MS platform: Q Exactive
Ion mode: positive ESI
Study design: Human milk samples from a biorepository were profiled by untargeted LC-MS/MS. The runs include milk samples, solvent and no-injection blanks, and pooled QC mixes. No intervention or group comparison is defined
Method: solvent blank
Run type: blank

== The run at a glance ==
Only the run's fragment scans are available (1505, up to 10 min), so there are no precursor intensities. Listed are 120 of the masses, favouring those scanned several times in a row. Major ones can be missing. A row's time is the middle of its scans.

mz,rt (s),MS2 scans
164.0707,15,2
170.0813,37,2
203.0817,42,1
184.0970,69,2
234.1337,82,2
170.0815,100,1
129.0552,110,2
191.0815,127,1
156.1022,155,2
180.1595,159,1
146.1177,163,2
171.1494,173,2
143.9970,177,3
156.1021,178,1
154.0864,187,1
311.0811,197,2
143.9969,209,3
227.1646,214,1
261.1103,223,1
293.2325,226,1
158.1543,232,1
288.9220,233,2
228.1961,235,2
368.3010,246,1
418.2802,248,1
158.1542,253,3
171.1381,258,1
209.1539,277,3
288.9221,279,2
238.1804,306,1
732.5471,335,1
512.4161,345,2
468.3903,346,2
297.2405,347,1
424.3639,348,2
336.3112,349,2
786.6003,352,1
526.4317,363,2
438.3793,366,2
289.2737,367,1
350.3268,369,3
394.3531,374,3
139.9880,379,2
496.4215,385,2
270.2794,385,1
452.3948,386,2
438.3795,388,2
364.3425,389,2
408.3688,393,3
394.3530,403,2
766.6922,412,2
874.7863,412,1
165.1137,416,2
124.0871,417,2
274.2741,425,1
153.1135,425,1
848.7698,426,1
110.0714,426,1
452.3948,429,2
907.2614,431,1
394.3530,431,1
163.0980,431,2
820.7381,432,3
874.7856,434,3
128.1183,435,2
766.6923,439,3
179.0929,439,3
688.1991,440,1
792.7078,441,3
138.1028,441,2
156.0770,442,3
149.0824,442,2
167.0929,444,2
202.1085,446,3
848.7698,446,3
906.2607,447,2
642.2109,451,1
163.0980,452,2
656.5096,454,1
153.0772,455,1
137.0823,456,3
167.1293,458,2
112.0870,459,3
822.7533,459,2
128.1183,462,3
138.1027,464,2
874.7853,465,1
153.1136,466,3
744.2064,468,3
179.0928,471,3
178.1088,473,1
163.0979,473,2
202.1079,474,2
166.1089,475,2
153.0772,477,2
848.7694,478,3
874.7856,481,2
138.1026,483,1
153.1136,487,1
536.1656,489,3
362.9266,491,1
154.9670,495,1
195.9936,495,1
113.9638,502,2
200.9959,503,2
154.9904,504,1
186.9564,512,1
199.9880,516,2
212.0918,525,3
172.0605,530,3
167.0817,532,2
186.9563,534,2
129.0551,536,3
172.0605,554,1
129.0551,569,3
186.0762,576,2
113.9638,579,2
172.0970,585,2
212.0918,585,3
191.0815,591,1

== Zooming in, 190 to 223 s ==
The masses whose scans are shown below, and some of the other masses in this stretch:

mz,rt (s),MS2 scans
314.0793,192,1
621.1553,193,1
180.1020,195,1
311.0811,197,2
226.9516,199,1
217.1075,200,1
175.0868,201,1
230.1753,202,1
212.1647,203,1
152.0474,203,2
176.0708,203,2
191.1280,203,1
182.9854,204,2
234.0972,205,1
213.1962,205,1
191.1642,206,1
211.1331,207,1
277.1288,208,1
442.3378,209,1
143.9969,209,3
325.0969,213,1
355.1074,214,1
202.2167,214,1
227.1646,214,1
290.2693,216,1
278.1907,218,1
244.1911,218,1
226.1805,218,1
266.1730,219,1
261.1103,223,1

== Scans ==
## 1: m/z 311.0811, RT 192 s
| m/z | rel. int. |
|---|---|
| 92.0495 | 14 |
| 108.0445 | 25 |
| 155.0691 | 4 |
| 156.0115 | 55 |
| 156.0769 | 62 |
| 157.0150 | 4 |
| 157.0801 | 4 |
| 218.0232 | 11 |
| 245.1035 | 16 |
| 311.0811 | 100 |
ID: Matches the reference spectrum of Sulfadimethoxine. Formula C12H14N4O4S, ion [M+H]+, structure COc1cc(NS(=O)(=O)c2ccc(N)cc2)nc(OC)n1. Ambiguous: Sulfadoxine (COc1ncnc(NS(=O)(=O)c2ccc(N)cc2)c1OC) fits too. (Benzene and substituted derivatives).
Peak formulas, by exact mass:
311.0811 = precursor
245.1035 = C12H13N4O2+ loss of H2O2S
218.0232 = C6H8N3O4S+ loss of C6H7N
156.0769 = C6H10N3O2+
156.0115 = C6H6NO2S+
108.0445 = C6H6NO+
92.0495 = C6H6N+

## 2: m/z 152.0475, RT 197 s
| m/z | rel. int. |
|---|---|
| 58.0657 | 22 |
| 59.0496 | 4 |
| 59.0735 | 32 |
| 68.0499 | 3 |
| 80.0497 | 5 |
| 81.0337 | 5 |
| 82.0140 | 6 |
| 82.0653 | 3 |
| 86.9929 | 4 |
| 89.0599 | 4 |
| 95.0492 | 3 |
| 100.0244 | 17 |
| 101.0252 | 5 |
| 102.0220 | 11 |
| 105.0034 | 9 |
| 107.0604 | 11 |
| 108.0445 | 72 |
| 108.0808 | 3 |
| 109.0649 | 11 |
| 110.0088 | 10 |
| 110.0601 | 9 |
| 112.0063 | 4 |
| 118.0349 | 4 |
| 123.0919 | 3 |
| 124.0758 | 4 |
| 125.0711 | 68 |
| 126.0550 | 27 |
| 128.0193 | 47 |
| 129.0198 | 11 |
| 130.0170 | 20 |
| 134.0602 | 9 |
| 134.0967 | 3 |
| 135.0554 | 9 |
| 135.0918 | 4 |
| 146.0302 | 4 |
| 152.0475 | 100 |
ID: Best ion formula, uncertain: C6H11KNO+. This ion alone may not settle the call. Some main peaks are unassigned, so the spectrum may be mixed.

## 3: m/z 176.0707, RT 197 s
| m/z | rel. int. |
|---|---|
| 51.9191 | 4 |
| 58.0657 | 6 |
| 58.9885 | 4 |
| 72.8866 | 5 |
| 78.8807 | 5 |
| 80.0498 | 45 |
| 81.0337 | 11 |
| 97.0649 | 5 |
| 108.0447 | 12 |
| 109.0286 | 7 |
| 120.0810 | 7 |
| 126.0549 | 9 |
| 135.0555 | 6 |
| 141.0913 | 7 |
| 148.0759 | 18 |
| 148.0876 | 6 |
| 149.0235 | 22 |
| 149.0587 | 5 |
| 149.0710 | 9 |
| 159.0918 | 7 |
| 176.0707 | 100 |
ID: Best ion formula, uncertain: C10H10NO2+. (p = 0.80).
Peak formulas, by exact mass:
176.0707 = precursor
148.0759 = C9H10NO+ loss of CO
126.0549 = C6H8NO2+ loss of C4H2
120.0810 = C8H10N+ loss of C2O2
109.0286 = C6H5O2+ loss of C4H5N
108.0447 = C6H6NO+ loss of C4H4O
81.0337 = C5H5O+ loss of C5H5NO
80.0498 = C5H6N+ loss of C5H4O2

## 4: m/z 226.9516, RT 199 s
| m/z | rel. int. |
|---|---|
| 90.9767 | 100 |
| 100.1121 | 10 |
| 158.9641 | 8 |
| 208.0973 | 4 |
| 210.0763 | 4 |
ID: Reads as salt cluster ion. (p = 0.97)

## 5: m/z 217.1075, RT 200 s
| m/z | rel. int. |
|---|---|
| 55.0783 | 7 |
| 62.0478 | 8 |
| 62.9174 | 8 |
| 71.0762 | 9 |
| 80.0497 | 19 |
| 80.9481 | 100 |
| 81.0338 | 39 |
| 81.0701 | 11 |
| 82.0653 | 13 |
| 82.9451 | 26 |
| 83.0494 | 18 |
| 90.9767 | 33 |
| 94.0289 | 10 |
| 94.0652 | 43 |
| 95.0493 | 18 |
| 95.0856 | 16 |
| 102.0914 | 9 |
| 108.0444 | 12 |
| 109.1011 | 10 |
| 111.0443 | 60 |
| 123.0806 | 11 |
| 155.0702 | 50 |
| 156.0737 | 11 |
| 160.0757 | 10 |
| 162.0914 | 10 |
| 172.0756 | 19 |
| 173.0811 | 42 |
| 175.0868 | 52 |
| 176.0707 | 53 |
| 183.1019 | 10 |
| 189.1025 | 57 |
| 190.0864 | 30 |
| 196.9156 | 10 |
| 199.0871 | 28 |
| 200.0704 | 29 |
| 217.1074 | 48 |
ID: Best ion formula, uncertain: C10H17O5+. A better scan would help confirm this. Some main peaks are unassigned, so the spectrum may be mixed.

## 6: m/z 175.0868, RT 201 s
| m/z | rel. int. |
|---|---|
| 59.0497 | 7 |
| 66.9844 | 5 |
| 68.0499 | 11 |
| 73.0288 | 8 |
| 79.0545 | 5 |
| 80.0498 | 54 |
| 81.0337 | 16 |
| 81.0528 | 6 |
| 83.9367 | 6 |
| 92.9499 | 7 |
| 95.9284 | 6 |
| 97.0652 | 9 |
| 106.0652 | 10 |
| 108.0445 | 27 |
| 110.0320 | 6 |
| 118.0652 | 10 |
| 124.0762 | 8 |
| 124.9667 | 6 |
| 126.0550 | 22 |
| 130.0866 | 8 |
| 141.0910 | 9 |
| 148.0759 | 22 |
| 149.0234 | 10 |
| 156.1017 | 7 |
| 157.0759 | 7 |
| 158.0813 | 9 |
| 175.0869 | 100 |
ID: Likely formula C10H10N2O ([M+H]+, ion C10H11N2O+). (p = 0.87).
Peak formulas, by exact mass:
175.0869 = precursor
157.0759 = C10H9N2+ loss of H2O
148.0759 = C9H10NO+ loss of HCN
118.0652 = C8H8N+ loss of C2H3NO
108.0445 = C6H6NO+ loss of C4H5N
106.0652 = C7H8N+ loss of C3H3NO
97.0652 = C6H9O+ loss of C4H2N2
81.0337 = C5H5O+ loss of C5H6N2
80.0498 = C5H6N+ loss of C5H5NO
79.0545 = C6H7+ loss of C4H4N2O
68.0499 = C4H6N+
59.0497 = C3H7O+

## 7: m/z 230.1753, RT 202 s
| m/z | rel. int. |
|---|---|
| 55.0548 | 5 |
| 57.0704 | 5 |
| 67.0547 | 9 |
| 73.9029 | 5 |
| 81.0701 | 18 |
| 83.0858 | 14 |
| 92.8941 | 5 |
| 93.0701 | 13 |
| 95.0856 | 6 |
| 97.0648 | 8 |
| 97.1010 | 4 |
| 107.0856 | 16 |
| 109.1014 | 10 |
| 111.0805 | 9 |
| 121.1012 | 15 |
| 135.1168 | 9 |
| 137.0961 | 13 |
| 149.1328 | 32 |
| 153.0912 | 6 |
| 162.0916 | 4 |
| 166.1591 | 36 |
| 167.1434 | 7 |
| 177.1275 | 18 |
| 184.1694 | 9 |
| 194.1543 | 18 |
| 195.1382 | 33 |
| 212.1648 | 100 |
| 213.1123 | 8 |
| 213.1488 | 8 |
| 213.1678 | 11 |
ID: Likely formula C12H23NO3 ([M+H]+, ion C12H24NO3+). (p = 0.96). Likely class: Fatty Acyls.
Peak formulas, by exact mass:
213.1488 = C12H21O3+ loss of NH3
212.1648 = C12H22NO2+ loss of H2O
195.1382 = C12H19O2+ loss of H2O + NH3
194.1543 = C12H20NO+ loss of 2 H2O
184.1694 = C11H22NO+ loss of CH2O2
177.1275 = C12H17O+ loss of 2 H2O + NH3
167.1434 = C11H19O+ loss of CH5NO2
166.1591 = C11H20N+ loss of CH2O2 + H2O
153.0912 = C9H13O2+
149.1328 = C11H17+
137.0961 = C9H13O+
135.1168 = C10H15+
121.1012 = C9H13+
111.0805 = C7H11O+
109.1014 = C8H13+
107.0856 = C8H11+
97.1010 = C7H13+
97.0648 = C6H9O+
95.0856 = C7H11+
93.0701 = C7H9+
83.0858 = C6H11+
81.0701 = C6H9+
67.0547 = C5H7+
57.0704 = C4H9+
55.0548 = C4H7+
Possible structures for C12H23NO3 [M+H]+ (probability):
12-amino-12-oxododecanoic acid, NC(=O)CCCCCCCCCCC(=O)O (in silico) 21%
other 79%

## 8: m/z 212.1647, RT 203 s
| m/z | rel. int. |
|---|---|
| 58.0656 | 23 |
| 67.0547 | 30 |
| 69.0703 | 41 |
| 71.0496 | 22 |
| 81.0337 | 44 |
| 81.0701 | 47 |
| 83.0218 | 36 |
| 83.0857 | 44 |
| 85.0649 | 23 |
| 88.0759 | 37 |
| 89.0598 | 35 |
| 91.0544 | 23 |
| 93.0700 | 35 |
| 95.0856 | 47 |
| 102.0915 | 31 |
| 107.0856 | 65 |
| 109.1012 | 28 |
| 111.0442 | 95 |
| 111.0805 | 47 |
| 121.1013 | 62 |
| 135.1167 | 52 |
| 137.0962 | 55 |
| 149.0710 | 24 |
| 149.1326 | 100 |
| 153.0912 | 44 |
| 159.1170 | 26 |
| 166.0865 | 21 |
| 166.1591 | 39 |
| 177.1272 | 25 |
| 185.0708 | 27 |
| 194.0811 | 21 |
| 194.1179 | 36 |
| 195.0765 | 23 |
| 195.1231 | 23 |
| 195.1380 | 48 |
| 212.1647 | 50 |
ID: The ion is C12H22NO2+. (p = 1.00).
Peak formulas, by exact mass:
212.1647 = precursor
195.1380 = C12H19O2+ loss of NH3
177.1272 = C12H17O+ loss of H2O + NH3
166.1591 = C11H20N+ loss of CH2O2
159.1170 = C12H15+ loss of 2 H2O + NH3
153.0912 = C9H13O2+ loss of C3H9N
149.1326 = C11H17+ loss of CH5NO2
137.0962 = C9H13O+ loss of C3H9NO
135.1167 = C10H15+ loss of C2H7NO2
121.1013 = C9H13+ loss of C3H9NO2
111.0805 = C7H11O+
111.0442 = C6H7O2+
109.1012 = C8H13+
107.0856 = C8H11+
95.0856 = C7H11+
93.0700 = C7H9+
91.0544 = C7H7+
85.0649 = C5H9O+
83.0857 = C6H11+
81.0701 = C6H9+
81.0337 = C5H5O+
71.0496 = C4H7O+
69.0703 = C5H9+
67.0547 = C5H7+

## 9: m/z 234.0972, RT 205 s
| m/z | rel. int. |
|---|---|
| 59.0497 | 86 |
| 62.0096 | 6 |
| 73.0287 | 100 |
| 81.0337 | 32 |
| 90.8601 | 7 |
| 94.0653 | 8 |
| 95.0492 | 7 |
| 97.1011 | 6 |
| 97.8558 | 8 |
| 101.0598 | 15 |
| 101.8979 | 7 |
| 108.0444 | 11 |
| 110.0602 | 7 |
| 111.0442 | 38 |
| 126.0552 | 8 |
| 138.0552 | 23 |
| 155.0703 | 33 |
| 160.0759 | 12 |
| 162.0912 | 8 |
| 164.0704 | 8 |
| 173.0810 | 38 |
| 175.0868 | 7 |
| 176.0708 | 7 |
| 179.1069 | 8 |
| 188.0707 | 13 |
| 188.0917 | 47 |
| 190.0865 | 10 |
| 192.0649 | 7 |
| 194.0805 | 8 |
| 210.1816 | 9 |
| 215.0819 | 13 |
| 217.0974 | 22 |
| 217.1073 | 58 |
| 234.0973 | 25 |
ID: The ion is C9H16NO6+. (p = 0.97).
Peak formulas, by exact mass:
234.0973 = precursor
188.0917 = C8H14NO4+ loss of CH2O2
173.0810 = C8H13O4+ loss of CH3NO2
155.0703 = C8H11O3+ loss of CH5NO3
138.0552 = C7H8NO2+
126.0552 = C6H8NO2+
111.0442 = C6H7O2+
110.0602 = C6H8NO+
108.0444 = C6H6NO+
101.0598 = C5H9O2+
97.1011 = C7H13+
95.0492 = C6H7O+
94.0653 = C6H8N+
81.0337 = C5H5O+
73.0287 = C3H5O2+
59.0497 = C3H7O+
Possible structures for C9H15NO6 [M+H]+ (probability):
2-[bis(2-formyloxyethyl)amino]ethyl formate, O=COCCN(CCOC=O)CCOC=O 16%
2-[(1-carboxy-2-methylpropyl)amino]butanedioic acid, CC(C)C(NC(CC(=O)O)C(=O)O)C(=O)O 4%
2-[[(1S)-1-carboxyethyl]amino]hexanedioic acid, CC(NC(CCCC(=O)O)C(=O)O)C(=O)O 3%
other 77%

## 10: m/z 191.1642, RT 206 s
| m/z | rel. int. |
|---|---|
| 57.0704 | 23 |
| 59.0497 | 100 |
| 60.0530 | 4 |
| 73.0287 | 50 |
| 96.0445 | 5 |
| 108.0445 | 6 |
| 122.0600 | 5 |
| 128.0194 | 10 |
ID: Likely formula C10H22O3 ([M+H]+, ion C10H23O3+). (p = 0.96). Likely class: Organooxygen compounds.
Peak formulas, by exact mass:
73.0287 = C3H5O2+
59.0497 = C3H7O+
57.0704 = C4H9+
Possible structures for C10H22O3 [M+H]+ (probability):
1-(1-butoxypropan-2-yloxy)propan-2-ol, CCCCOCC(C)OCC(C)O 22%
2-(2-butoxypropoxy)propan-1-ol, CCCCOC(C)COC(C)CO 6%
3-(3-butoxypropoxy)propan-1-ol, CCCCOCCCOCCCO (in silico) 4%
other 68%

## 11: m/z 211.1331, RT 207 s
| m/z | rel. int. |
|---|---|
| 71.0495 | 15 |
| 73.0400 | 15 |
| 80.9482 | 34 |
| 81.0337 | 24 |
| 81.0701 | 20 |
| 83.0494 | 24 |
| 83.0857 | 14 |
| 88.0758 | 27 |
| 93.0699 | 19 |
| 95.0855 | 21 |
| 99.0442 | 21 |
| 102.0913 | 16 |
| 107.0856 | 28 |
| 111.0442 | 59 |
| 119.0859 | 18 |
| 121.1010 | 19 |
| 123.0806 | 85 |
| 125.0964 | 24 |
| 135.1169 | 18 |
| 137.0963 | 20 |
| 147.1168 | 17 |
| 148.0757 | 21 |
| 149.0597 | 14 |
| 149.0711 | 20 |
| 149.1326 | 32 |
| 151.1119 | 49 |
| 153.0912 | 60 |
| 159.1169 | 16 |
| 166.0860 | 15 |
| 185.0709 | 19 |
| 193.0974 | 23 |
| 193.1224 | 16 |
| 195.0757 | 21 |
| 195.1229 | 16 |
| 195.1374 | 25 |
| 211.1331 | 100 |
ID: Likely formula C12H18O3 ([M+H]+, ion C12H19O3+). (p = 1.00).
Peak formulas, by exact mass:
211.1331 = precursor
193.1224 = C12H17O2+ loss of H2O
153.0912 = C9H13O2+ loss of C3H6O
151.1119 = C10H15O+ loss of C2H4O2
149.1326 = C11H17+ loss of CH2O3
149.0597 = C9H9O2+
147.1168 = C11H15+ loss of CH2O2 + H2O
137.0963 = C9H13O+ loss of C3H6O2
135.1169 = C10H15+ loss of C2H4O3
125.0964 = C8H13O+ loss of C4H6O2
123.0806 = C8H11O+ loss of C4H8O2
121.1010 = C9H13+ loss of C3H6O3
119.0859 = C9H11+ loss of C3H8O3
111.0442 = C6H7O2+
107.0856 = C8H11+
99.0442 = C5H7O2+
95.0855 = C7H11+
93.0699 = C7H9+
83.0857 = C6H11+
83.0494 = C5H7O+
81.0701 = C6H9+
81.0337 = C5H5O+
71.0495 = C4H7O+
Possible structures for C12H18O3 [M+H]+ (probability):
Jasmonic acid, CCC=CCC1C(=O)CCC1CC(=O)O 14%
[(2E,5Z,7E)-9-hydroxy-7-methylnona-2,5,7-trienyl] acetate, CC(=O)OCC=CCC=CC(C)=CCO 3%
other 83%

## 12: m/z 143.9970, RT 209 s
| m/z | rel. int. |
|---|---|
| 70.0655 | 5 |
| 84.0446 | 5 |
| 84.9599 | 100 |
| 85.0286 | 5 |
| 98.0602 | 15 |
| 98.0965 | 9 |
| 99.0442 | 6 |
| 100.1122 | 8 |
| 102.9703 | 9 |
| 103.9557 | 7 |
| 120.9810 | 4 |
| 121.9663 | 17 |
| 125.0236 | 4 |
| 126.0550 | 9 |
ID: Reads as inorganic or metal-containing ion. A better scan would help confirm this. (p = 0.78)

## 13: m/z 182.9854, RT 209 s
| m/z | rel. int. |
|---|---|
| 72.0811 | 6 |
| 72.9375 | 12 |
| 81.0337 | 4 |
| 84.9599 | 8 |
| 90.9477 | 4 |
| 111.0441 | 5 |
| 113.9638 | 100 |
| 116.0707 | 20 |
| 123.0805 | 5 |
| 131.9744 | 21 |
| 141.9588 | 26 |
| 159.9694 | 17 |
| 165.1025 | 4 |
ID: Reads as inorganic or metal-containing ion. (p = 0.80)

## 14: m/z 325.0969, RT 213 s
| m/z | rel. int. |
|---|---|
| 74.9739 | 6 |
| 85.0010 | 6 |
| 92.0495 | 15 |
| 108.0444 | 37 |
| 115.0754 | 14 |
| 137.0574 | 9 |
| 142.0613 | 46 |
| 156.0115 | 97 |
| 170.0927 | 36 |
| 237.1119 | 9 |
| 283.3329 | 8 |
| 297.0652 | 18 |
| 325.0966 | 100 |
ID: Likely formula C13H16N4O4S ([M+H]+, ion C13H17N4O4S+). (p = 0.98). Likely class: Benzene and substituted derivatives.
Peak formulas, by exact mass:
325.0966 = precursor
297.0652 = C11H13N4O4S+ loss of C2H4
170.0927 = C7H12N3O2+
156.0115 = C6H6NO2S+
142.0613 = C5H8N3O2+
115.0754 = C6H11O2+
108.0444 = C6H6NO+
92.0495 = C6H6N+
Possible structures for C13H16N4O4S [M+H]+ (probability):
CCOc1nc(NS(=O)(=O)c2ccc(N)cc2)cc(OC)n1 (in silico) 9%
CCOc1cc(NS(=O)(=O)c2ccc(N)cc2)nc(OC)n1 (in silico) 5%
CCOc1cc(OC)nc(NS(=O)(=O)c2ccc(N)cc2)n1 (in silico) 3%
other 83%

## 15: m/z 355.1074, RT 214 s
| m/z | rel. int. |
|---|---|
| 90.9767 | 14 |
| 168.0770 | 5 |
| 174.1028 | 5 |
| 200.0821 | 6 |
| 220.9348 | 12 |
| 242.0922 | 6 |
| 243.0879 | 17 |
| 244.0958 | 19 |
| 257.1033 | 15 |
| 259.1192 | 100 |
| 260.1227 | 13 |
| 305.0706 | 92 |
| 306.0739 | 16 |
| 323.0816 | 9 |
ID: Likely formula C14H18N4O5S ([M+H]+, ion C14H19N4O5S+). (p = 0.95).
Peak formulas, by exact mass:
323.0816 = C13H15N4O4S+ loss of CH4O
305.0706 = C13H13N4O3S+
259.1192 = C13H15N4O2+ loss of CH4O3S
257.1033 = C13H13N4O2+
244.0958 = C12H12N4O2+•
243.0879 = C12H11N4O2+
242.0922 = C13H12N3O2+
200.0821 = C11H10N3O+
174.1028 = C10H12N3+
168.0770 = C7H10N3O2+

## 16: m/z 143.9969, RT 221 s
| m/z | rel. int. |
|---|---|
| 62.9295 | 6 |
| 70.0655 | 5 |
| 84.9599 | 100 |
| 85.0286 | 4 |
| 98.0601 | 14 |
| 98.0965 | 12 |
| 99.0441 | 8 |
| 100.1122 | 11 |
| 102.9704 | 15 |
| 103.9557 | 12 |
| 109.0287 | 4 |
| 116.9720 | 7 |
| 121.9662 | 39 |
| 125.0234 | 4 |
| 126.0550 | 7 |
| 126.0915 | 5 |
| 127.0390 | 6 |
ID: Reads as inorganic or metal-containing ion. A better scan would help confirm this. (p = 0.78)

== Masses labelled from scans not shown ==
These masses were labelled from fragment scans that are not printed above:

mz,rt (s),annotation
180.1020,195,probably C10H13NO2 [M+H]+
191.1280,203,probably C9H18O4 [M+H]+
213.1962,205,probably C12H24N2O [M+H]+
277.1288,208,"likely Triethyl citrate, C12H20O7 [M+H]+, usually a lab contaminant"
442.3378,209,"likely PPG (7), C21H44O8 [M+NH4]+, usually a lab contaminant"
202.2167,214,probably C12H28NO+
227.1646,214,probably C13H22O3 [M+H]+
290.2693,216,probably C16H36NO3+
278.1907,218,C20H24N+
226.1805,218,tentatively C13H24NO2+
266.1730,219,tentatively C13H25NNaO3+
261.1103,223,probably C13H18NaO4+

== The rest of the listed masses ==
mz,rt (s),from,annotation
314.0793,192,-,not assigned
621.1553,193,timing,"probably [2M+H]+ of the molecule that gives 311.0811 (putatively Sulfadimethoxine or an isomer), often an added standard"
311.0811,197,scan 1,"putatively Sulfadimethoxine or an isomer, C12H14N4O4S [M+H]+, often an added standard"
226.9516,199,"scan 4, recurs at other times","probably a salt cluster ion (perhaps background, or a peak's tail)"
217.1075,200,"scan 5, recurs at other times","tentatively C10H17O5+ (the spectrum may be mixed) (perhaps background, or a peak's tail)"
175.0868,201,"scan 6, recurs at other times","probably C10H10N2O [M+H]+ (perhaps background, or a peak's tail)"
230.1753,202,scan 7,probably C12H23NO3 [M+H]+
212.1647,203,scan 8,C12H22NO2+
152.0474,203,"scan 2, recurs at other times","tentatively C6H11KNO+ (the spectrum may be mixed) (perhaps background, or a peak's tail)"
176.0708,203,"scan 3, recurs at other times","tentatively C10H10NO2+ (perhaps background, or a peak's tail)"
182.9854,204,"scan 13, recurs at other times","probably an inorganic or metal-containing ion (perhaps background, or a peak's tail)"
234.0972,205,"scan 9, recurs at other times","C9H16NO6+ (perhaps background, or a peak's tail)"
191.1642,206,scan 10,probably C10H22O3 [M+H]+
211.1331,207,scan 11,probably C12H18O3 [M+H]+
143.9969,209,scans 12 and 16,probably an inorganic or metal-containing ion
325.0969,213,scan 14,probably C13H16N4O4S [M+H]+
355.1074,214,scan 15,probably C14H18N4O5S [M+H]+
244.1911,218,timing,probably [M+NH4]+ of the molecule that gives 227.1646 (C13H22O3)

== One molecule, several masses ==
- At 197 s, 2 masses probably come from one molecule, putatively Sulfadimethoxine or an isomer (C12H14N4O4S), often an added standard: 311.0811 [M+H]+ and 621.1553 [2M+H]+.
- At 214 s, 2 masses probably come from one molecule, C13H22O3: 227.1646 [M+H]+ and 244.1911 [M+NH4]+.